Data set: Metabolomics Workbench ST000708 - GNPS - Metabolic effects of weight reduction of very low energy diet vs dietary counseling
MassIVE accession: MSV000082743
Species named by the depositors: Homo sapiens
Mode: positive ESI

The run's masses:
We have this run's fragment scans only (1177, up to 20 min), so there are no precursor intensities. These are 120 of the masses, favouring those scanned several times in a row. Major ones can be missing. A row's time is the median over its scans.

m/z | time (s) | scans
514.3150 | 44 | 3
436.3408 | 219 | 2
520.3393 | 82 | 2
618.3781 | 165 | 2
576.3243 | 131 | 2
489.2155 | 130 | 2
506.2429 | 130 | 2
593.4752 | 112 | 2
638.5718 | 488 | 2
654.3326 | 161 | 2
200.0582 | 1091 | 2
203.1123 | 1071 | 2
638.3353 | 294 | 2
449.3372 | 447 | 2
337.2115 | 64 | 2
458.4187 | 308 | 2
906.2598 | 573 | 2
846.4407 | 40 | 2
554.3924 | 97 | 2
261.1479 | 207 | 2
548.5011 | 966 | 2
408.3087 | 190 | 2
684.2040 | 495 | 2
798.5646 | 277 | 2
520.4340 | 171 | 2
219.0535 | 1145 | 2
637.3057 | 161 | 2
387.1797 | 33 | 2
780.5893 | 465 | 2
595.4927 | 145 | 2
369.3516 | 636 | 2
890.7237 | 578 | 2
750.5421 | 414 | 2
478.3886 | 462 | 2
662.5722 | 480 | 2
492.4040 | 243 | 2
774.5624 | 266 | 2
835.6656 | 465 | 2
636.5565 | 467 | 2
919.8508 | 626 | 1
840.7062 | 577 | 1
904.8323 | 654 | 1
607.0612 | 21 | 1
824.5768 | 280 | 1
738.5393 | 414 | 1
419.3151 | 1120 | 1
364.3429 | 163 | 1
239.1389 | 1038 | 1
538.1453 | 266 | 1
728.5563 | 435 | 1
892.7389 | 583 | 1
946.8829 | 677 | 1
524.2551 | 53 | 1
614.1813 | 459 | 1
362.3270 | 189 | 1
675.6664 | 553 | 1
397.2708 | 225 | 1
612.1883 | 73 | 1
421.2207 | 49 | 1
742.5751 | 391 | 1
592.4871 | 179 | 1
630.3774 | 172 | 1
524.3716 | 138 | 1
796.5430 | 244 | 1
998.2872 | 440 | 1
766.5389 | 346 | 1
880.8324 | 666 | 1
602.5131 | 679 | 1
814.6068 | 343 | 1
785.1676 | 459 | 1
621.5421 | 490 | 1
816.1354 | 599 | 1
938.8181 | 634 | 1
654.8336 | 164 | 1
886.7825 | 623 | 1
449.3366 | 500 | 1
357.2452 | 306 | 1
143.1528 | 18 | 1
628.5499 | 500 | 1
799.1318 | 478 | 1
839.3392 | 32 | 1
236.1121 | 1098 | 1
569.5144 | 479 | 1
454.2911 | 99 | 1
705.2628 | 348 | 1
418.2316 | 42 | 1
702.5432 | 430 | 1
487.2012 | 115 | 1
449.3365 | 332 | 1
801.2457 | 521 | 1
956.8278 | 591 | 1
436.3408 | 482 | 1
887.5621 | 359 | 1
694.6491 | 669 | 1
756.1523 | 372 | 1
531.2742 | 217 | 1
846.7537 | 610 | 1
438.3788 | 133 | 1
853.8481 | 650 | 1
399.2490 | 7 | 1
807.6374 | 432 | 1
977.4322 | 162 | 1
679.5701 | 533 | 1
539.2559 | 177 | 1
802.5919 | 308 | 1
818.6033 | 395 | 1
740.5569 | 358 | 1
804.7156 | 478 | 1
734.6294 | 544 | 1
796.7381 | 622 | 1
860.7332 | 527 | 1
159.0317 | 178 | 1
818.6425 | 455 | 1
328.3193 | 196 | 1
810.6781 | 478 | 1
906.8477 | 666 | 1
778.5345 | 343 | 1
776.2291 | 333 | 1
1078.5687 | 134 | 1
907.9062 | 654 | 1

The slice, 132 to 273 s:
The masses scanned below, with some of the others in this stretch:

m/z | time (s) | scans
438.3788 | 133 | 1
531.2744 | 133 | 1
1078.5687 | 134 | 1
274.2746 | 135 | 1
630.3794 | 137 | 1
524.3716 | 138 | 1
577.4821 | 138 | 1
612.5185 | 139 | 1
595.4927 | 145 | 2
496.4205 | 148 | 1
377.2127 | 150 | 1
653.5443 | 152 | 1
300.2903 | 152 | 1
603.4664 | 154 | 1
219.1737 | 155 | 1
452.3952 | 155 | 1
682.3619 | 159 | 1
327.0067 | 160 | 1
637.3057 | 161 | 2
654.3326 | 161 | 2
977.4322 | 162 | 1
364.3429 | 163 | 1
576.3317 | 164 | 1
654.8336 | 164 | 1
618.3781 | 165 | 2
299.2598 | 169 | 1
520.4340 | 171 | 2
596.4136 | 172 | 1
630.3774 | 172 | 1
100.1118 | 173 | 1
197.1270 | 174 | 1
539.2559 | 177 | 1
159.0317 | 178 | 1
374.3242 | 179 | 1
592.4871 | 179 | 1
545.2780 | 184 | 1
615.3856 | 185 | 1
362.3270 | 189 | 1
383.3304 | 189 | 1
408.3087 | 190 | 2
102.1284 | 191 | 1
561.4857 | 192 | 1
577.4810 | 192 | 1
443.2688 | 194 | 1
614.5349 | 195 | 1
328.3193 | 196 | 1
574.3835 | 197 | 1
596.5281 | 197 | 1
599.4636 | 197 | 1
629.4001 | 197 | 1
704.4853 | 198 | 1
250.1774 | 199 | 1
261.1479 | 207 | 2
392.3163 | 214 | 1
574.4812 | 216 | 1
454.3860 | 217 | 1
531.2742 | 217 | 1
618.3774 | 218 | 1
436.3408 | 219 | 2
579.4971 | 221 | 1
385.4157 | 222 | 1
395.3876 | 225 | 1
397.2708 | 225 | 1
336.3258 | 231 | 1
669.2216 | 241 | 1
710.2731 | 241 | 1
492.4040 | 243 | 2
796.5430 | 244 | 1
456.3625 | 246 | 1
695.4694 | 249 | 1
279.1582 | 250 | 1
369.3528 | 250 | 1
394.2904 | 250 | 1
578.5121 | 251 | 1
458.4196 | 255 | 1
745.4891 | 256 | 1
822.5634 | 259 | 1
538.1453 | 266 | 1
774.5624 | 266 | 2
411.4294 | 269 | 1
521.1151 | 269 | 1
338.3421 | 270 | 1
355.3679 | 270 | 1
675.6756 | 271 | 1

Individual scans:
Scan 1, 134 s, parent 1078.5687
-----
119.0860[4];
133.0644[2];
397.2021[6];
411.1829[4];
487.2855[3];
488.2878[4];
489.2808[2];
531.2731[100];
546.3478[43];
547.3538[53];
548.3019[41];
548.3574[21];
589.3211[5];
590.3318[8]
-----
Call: Best ion formula, uncertain: C66H80NO12+. This ion alone may not settle the call. Some main peaks are unassigned, so the spectrum may be mixed.

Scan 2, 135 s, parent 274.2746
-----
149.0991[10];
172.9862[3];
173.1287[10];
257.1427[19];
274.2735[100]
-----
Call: Best ion formula, uncertain: C16H36NO2+.

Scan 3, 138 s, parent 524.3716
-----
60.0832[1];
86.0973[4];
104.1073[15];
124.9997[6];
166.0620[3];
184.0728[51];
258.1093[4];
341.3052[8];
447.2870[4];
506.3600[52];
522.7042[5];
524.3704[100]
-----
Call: LPC 18:0, C26H54NO7P, [M+H]+; lysophosphatidylcholine by its class-specific fragments.
Peak assignments:
- 86.0973 C5H12N+
- 104.1073 C5H14NO+
- 124.9997 C2H6O4P+
- 166.0620 C5H13NO3P+
- 184.0728 C5H15NO4P+
- 258.1093 C8H21NO6P+
- 341.3052 C21H41O3+
- 447.2870 C23H44O6P+
- 506.3600 C26H53NO6P+
- 524.3704 C26H55NO7P+ precursor

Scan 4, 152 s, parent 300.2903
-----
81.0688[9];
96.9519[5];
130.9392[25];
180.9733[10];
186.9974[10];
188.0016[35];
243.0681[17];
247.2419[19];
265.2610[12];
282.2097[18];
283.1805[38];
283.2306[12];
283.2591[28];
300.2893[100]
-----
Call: Composition C18H38NO2+; not identified further. Some main peaks are unassigned, so the spectrum may be mixed.

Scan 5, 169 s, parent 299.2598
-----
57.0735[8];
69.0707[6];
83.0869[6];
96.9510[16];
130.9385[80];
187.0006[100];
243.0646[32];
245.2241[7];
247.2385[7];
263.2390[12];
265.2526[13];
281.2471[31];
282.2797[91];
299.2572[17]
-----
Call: Losses from the precursor: 2 H2O to 263.2390. By mass alone: 69.0707 C5H9+. Formula: undetermined. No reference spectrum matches.

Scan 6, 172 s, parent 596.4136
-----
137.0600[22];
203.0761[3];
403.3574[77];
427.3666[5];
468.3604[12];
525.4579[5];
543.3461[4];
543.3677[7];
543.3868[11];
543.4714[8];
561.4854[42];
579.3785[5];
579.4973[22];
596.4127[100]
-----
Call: Likely formula C33H54O8 ([M+NH4]+, ion C33H58NO8+). A better scan would help confirm this.
Peak assignments:
- 137.0600 C8H9O2+
- 403.3574 C27H47O2+
- 468.3604 C31H48O3+•
- 543.3677 C33H51O6+
- 543.3868 C30H55O8+
- 596.4127 C33H58NO8+ precursor

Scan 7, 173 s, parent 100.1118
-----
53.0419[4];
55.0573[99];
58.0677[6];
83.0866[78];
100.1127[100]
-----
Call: Composition C6H14N+; not identified further.

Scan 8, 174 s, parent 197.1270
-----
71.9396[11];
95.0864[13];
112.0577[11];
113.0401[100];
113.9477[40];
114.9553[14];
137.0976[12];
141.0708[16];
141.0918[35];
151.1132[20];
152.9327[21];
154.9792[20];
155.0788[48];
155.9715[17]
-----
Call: Formula: undetermined. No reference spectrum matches.

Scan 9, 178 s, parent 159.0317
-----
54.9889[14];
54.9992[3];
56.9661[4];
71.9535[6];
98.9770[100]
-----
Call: Likely inorganic or metal-containing ion.

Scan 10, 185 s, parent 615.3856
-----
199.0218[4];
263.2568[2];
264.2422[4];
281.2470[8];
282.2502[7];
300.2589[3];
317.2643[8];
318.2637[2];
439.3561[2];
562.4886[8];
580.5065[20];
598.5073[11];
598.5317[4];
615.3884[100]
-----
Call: Composition C34H56NaO8+; not identified further. This ion alone may not settle the call.

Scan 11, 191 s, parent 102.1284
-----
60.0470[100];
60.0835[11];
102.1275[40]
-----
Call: Best ion formula, uncertain: C6H16N+. Some main peaks are unassigned, so the spectrum may be mixed.

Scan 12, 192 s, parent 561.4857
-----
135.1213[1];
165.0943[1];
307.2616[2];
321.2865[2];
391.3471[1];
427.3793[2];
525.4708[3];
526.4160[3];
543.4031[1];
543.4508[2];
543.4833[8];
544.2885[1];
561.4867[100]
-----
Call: Best ion formula, uncertain: C36H65O4+.

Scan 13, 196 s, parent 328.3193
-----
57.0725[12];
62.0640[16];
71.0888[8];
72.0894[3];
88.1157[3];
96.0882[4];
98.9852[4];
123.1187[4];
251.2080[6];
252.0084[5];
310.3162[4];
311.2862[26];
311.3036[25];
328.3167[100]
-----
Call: Composition C20H42NO2+; not identified further.

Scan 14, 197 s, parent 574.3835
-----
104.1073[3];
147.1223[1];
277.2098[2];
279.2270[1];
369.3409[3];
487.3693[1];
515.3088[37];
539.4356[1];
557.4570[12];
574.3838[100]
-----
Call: Likely formula C28H58NO7P ([M+Na]+, ion C28H58NNaO7P+). Likely class: Glycerophospholipids.
Peak assignments:
- 104.1073 C5H14NO+
- 515.3088 C25H49NaO7P+
- 574.3838 C28H58NNaO7P+ precursor

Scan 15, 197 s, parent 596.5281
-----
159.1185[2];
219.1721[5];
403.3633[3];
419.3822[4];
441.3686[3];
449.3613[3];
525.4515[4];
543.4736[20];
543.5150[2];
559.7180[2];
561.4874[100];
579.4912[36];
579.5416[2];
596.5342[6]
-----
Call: Best ion formula, uncertain: C36H70NO5+.
Peak assignments:
- 525.4515 C32H61O5+
- 543.4736 C36H63O3+
- 561.4874 C36H65O4+

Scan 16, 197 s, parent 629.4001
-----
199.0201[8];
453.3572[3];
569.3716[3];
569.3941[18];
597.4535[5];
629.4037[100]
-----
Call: Best ion formula, uncertain: C35H58NaO8+. This ion alone may not settle the call.

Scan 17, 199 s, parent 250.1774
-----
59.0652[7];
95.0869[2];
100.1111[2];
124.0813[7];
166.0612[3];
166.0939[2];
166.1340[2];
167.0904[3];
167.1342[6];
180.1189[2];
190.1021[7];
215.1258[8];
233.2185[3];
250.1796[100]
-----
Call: Composition C13H25NNaO2+; not identified further. This ion alone may not settle the call.

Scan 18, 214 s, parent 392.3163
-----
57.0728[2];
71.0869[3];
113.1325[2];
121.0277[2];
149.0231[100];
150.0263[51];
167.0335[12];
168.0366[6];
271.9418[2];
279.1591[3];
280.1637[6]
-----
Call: Best ion formula, uncertain: C24H42NO3+. This spectrum alone may not be enough to confirm it.
Peak assignments:
- 149.0231 C8H5O3+

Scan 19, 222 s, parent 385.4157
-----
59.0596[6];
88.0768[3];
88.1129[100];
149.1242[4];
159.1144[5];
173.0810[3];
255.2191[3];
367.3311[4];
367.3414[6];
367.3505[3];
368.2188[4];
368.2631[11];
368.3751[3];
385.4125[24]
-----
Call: By mass alone: 88.1129 C5H14N+, 59.0596 C2H7N2+. Candidate ion formulas, none certain: C24H53N2O+, score 0.13. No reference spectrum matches.

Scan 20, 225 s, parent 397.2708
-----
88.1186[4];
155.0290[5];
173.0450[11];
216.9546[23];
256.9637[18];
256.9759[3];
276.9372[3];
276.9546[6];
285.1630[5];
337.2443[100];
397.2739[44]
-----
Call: Best ion formula, uncertain: C21H42KO4+. This ion alone may not settle the call. Some main peaks are unassigned, so the spectrum may be mixed.

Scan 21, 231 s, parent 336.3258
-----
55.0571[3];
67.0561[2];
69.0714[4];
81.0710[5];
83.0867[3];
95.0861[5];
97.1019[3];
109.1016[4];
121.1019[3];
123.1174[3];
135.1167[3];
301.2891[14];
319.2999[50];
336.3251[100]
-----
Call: Composition C22H42NO+; not identified further.
Peak assignments:
- 81.0710 C6H9+
- 83.0867 C6H11+
- 95.0861 C7H11+
- 97.1019 C7H13+
- 109.1016 C8H13+
- 121.1019 C9H13+
- 123.1174 C9H15+
- 135.1167 C10H15+
- 301.2891 C22H37+
- 319.2999 C22H39O+
- 336.3251 C22H42NO+ precursor

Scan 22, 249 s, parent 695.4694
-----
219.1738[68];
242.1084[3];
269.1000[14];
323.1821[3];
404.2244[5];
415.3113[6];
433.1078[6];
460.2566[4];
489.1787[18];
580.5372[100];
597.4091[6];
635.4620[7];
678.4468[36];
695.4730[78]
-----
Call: Best ion formula, uncertain: C40H63N4O6+.
Peak assignments:
- 219.1738 C15H23O+
- 404.2244 C26H30NO3+
- 415.3113 C29H39N2+
- 597.4091 C39H53N2O3+
- 678.4468 C40H60N3O6+
- 695.4730 C40H63N4O6+ precursor

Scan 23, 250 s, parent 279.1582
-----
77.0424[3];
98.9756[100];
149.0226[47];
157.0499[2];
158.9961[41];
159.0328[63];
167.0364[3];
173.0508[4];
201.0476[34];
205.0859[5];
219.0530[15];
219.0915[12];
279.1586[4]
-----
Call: Likely calcium adduct ion: CaC10H27N2O4+.

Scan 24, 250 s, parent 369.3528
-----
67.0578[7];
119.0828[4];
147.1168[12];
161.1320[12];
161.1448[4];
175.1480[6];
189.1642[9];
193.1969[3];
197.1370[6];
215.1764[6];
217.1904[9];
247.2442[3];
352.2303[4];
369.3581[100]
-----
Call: By mass alone: 161.1320 C12H17+, 147.1168 C11H15+. Formula: undetermined. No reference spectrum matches.

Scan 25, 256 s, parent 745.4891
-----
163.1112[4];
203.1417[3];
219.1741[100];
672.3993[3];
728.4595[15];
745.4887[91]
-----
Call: Tentatively CC(C)(C)c1cc(Cn2c(=O)n(Cc3cc(C(C)(C)C)c(O)c(C(C)(C)C)c3)c(=O)n(Cc3cc(C(C)(C)C)c(O)c(C(C)(C)C)c3)c2=O)ccc1O (C44H61N3O6, [M+NH4]+). Likely class: Benzene and substituted derivatives.
Possible structures for C44H61N3O6 [M+NH4]+ (probability):
- 67% CC(C)(C)c1cc(Cn2c(=O)n(Cc3cc(C(C)(C)C)c(O)c(C(C)(C)C)c3)c(=O)n(Cc3cc(C(C)(C)C)c(O)c(C(C)(C)C)c3)c2=O)ccc1O
- 33% something else
Peak assignments:
- 163.1112 C11H15O+
- 219.1741 C15H23O+
- 728.4595 C44H62N3O6+
- 745.4887 C44H65N4O6+ precursor

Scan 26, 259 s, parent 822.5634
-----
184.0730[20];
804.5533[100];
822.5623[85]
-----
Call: Likely the lipid PC 38:6;O (C46H80NO9P, [M+H]+).
Peak assignments:
- 184.0730 C5H15NO4P+
- 804.5533 C46H79NO8P+
- 822.5623 C46H81NO9P+ precursor

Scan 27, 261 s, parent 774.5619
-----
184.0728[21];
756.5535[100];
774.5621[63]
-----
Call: Likely the lipid PC 34:2;O (C42H80NO9P, [M+H]+).
Peak assignments:
- 184.0728 C5H15NO4P+
- 756.5535 C42H79NO8P+
- 774.5621 C42H81NO9P+ precursor

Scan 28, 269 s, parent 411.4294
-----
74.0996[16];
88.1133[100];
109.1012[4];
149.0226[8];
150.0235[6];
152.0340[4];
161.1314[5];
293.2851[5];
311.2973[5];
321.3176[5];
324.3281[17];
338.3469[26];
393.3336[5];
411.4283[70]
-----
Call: Best ion formula, uncertain: C26H55N2O+. A better scan would help confirm this.

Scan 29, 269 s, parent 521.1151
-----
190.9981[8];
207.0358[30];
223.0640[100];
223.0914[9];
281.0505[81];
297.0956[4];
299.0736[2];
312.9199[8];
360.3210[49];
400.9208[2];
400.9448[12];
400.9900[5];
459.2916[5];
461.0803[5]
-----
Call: Likely siloxane background ion.

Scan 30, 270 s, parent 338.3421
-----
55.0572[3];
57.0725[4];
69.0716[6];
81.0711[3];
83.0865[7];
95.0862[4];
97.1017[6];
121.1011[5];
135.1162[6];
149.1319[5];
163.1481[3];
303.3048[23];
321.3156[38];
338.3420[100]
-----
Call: Composition C22H44NO+; not identified further. Likely class: Fatty Acyls.
Peak assignments:
- 83.0865 C6H11+
- 95.0862 C7H11+
- 97.1017 C7H13+
- 121.1011 C9H13+
- 135.1162 C10H15+
- 149.1319 C11H17+
- 163.1481 C12H19+
- 303.3048 C22H39+
- 321.3156 C22H41O+
- 338.3420 C22H44NO+ precursor

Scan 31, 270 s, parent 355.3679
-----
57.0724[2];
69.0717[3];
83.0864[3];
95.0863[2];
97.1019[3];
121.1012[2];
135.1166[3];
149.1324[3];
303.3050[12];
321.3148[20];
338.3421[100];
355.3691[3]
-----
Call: Best ion formula, uncertain: C22H47N2O+.
Peak assignments:
- 338.3421 C22H44NO+
- 355.3691 C22H47N2O+ precursor

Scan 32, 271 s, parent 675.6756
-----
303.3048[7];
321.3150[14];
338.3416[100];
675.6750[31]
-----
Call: Composition C44H87N2O2+; not identified further. Likely class: Fatty Acyls.
Peak assignments:
- 303.3048 C22H39+
- 321.3150 C22H41O+
- 338.3416 C22H44NO+
- 675.6750 C44H87N2O2+ precursor

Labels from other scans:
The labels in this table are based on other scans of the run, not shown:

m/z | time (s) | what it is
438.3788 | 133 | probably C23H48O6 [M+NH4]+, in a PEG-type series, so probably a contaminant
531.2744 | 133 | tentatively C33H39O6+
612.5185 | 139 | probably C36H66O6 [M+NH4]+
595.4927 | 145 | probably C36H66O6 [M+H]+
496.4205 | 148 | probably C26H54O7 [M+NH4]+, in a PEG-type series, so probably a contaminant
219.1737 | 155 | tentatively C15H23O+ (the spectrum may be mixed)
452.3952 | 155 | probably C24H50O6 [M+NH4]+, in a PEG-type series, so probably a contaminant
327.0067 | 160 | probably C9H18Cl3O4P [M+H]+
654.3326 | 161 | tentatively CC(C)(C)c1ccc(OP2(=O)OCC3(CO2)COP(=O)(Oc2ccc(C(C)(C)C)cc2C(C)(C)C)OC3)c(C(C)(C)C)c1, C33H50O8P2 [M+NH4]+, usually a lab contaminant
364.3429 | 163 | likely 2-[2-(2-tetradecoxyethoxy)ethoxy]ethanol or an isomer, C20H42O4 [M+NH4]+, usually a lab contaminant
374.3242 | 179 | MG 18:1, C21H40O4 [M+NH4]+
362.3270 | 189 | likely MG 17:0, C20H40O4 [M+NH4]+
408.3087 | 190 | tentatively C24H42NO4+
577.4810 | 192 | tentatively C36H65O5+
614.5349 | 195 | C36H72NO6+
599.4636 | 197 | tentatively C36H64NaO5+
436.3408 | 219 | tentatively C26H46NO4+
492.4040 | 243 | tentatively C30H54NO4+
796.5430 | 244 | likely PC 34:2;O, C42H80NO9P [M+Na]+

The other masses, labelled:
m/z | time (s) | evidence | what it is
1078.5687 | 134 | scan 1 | tentatively C66H80NO12+ (the spectrum may be mixed)
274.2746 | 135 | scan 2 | tentatively C16H36NO2+
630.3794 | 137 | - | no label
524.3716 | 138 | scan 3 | LPC 18:0, C26H54NO7P [M+H]+
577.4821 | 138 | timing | probably [M+H-H2O]+ of the molecule that gives 612.5185 (C36H66O6)
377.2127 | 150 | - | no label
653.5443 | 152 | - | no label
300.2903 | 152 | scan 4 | probably C18H38NO2+ (the spectrum may be mixed)
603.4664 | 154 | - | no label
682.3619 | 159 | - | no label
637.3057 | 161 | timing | probably [M+H]+ of the molecule that gives 654.3326 (C33H50O8P2), usually a lab contaminant
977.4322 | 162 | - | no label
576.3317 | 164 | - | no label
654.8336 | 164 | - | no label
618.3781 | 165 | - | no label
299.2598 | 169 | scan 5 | no label
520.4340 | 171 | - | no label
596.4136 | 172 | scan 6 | probably C33H54O8 [M+NH4]+
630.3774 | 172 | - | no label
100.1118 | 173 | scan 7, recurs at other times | probably C6H14N+ (perhaps background, or a peak's tail)
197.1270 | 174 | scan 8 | no label
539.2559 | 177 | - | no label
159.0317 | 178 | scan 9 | probably an inorganic or metal-containing ion
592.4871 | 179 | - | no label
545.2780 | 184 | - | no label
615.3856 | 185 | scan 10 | probably C34H56NaO8+
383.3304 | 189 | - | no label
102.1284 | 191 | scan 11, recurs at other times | tentatively C6H16N+ (the spectrum may be mixed) (perhaps background, or a peak's tail)
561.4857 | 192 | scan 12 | tentatively C36H65O4+
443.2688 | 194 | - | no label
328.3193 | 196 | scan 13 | probably C20H42NO2+
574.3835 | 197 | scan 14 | probably C28H58NO7P [M+Na]+
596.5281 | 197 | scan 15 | tentatively C36H70NO5+
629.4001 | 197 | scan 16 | tentatively C35H58NaO8+
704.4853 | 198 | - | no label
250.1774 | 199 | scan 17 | probably C13H25NNaO2+
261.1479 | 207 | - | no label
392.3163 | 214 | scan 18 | tentatively C24H42NO3+
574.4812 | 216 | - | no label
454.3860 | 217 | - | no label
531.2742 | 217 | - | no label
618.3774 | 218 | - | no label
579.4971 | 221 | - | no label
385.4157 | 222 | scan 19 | no label
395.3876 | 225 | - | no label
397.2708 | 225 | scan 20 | tentatively C21H42KO4+ (the spectrum may be mixed)
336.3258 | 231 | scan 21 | C22H42NO+
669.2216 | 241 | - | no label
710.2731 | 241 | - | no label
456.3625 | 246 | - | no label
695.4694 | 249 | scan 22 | tentatively C40H63N4O6+
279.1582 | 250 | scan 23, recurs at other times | probably a calcium adduct ion (perhaps background, or a peak's tail)
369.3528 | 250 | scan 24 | no label
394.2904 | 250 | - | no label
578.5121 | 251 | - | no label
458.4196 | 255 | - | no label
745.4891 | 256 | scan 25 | tentatively CC(C)(C)c1cc(Cn2c(=O)n(Cc3cc(C(C)(C)C)c(O)c(C(C)(C)C)c3)c(=O)n(Cc3cc(C(C)(C)C)c(O)c(C(C)(C)C)c3)c2=O)ccc1O, C44H61N3O6 [M+NH4]+, usually a lab contaminant
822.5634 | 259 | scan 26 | likely PC 38:6;O, C46H80NO9P [M+H]+
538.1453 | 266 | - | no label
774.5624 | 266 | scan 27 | likely PC 34:2;O, C42H80NO9P [M+H]+
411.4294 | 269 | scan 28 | tentatively C26H55N2O+
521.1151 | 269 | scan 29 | probably a siloxane background ion
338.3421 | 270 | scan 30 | C22H44NO+
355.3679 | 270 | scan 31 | tentatively C22H47N2O+
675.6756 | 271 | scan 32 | C44H87N2O2+

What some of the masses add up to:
- At 139 s, 2 masses probably come from one molecule, C36H66O6: 612.5185 [M+NH4]+ and 577.4821 [M+H-H2O]+.
- At 161 s, 2 masses probably come from one molecule, tentatively CC(C)(C)c1ccc(OP2(=O)OCC3(CO2)COP(=O)(Oc2ccc(C(C)(C)C)cc2C(C)(C)C)OC3)c(C(C)(C)C)c1 (C33H50O8P2), usually a lab contaminant: 654.3326 [M+NH4]+ and 637.3057 [M+H]+.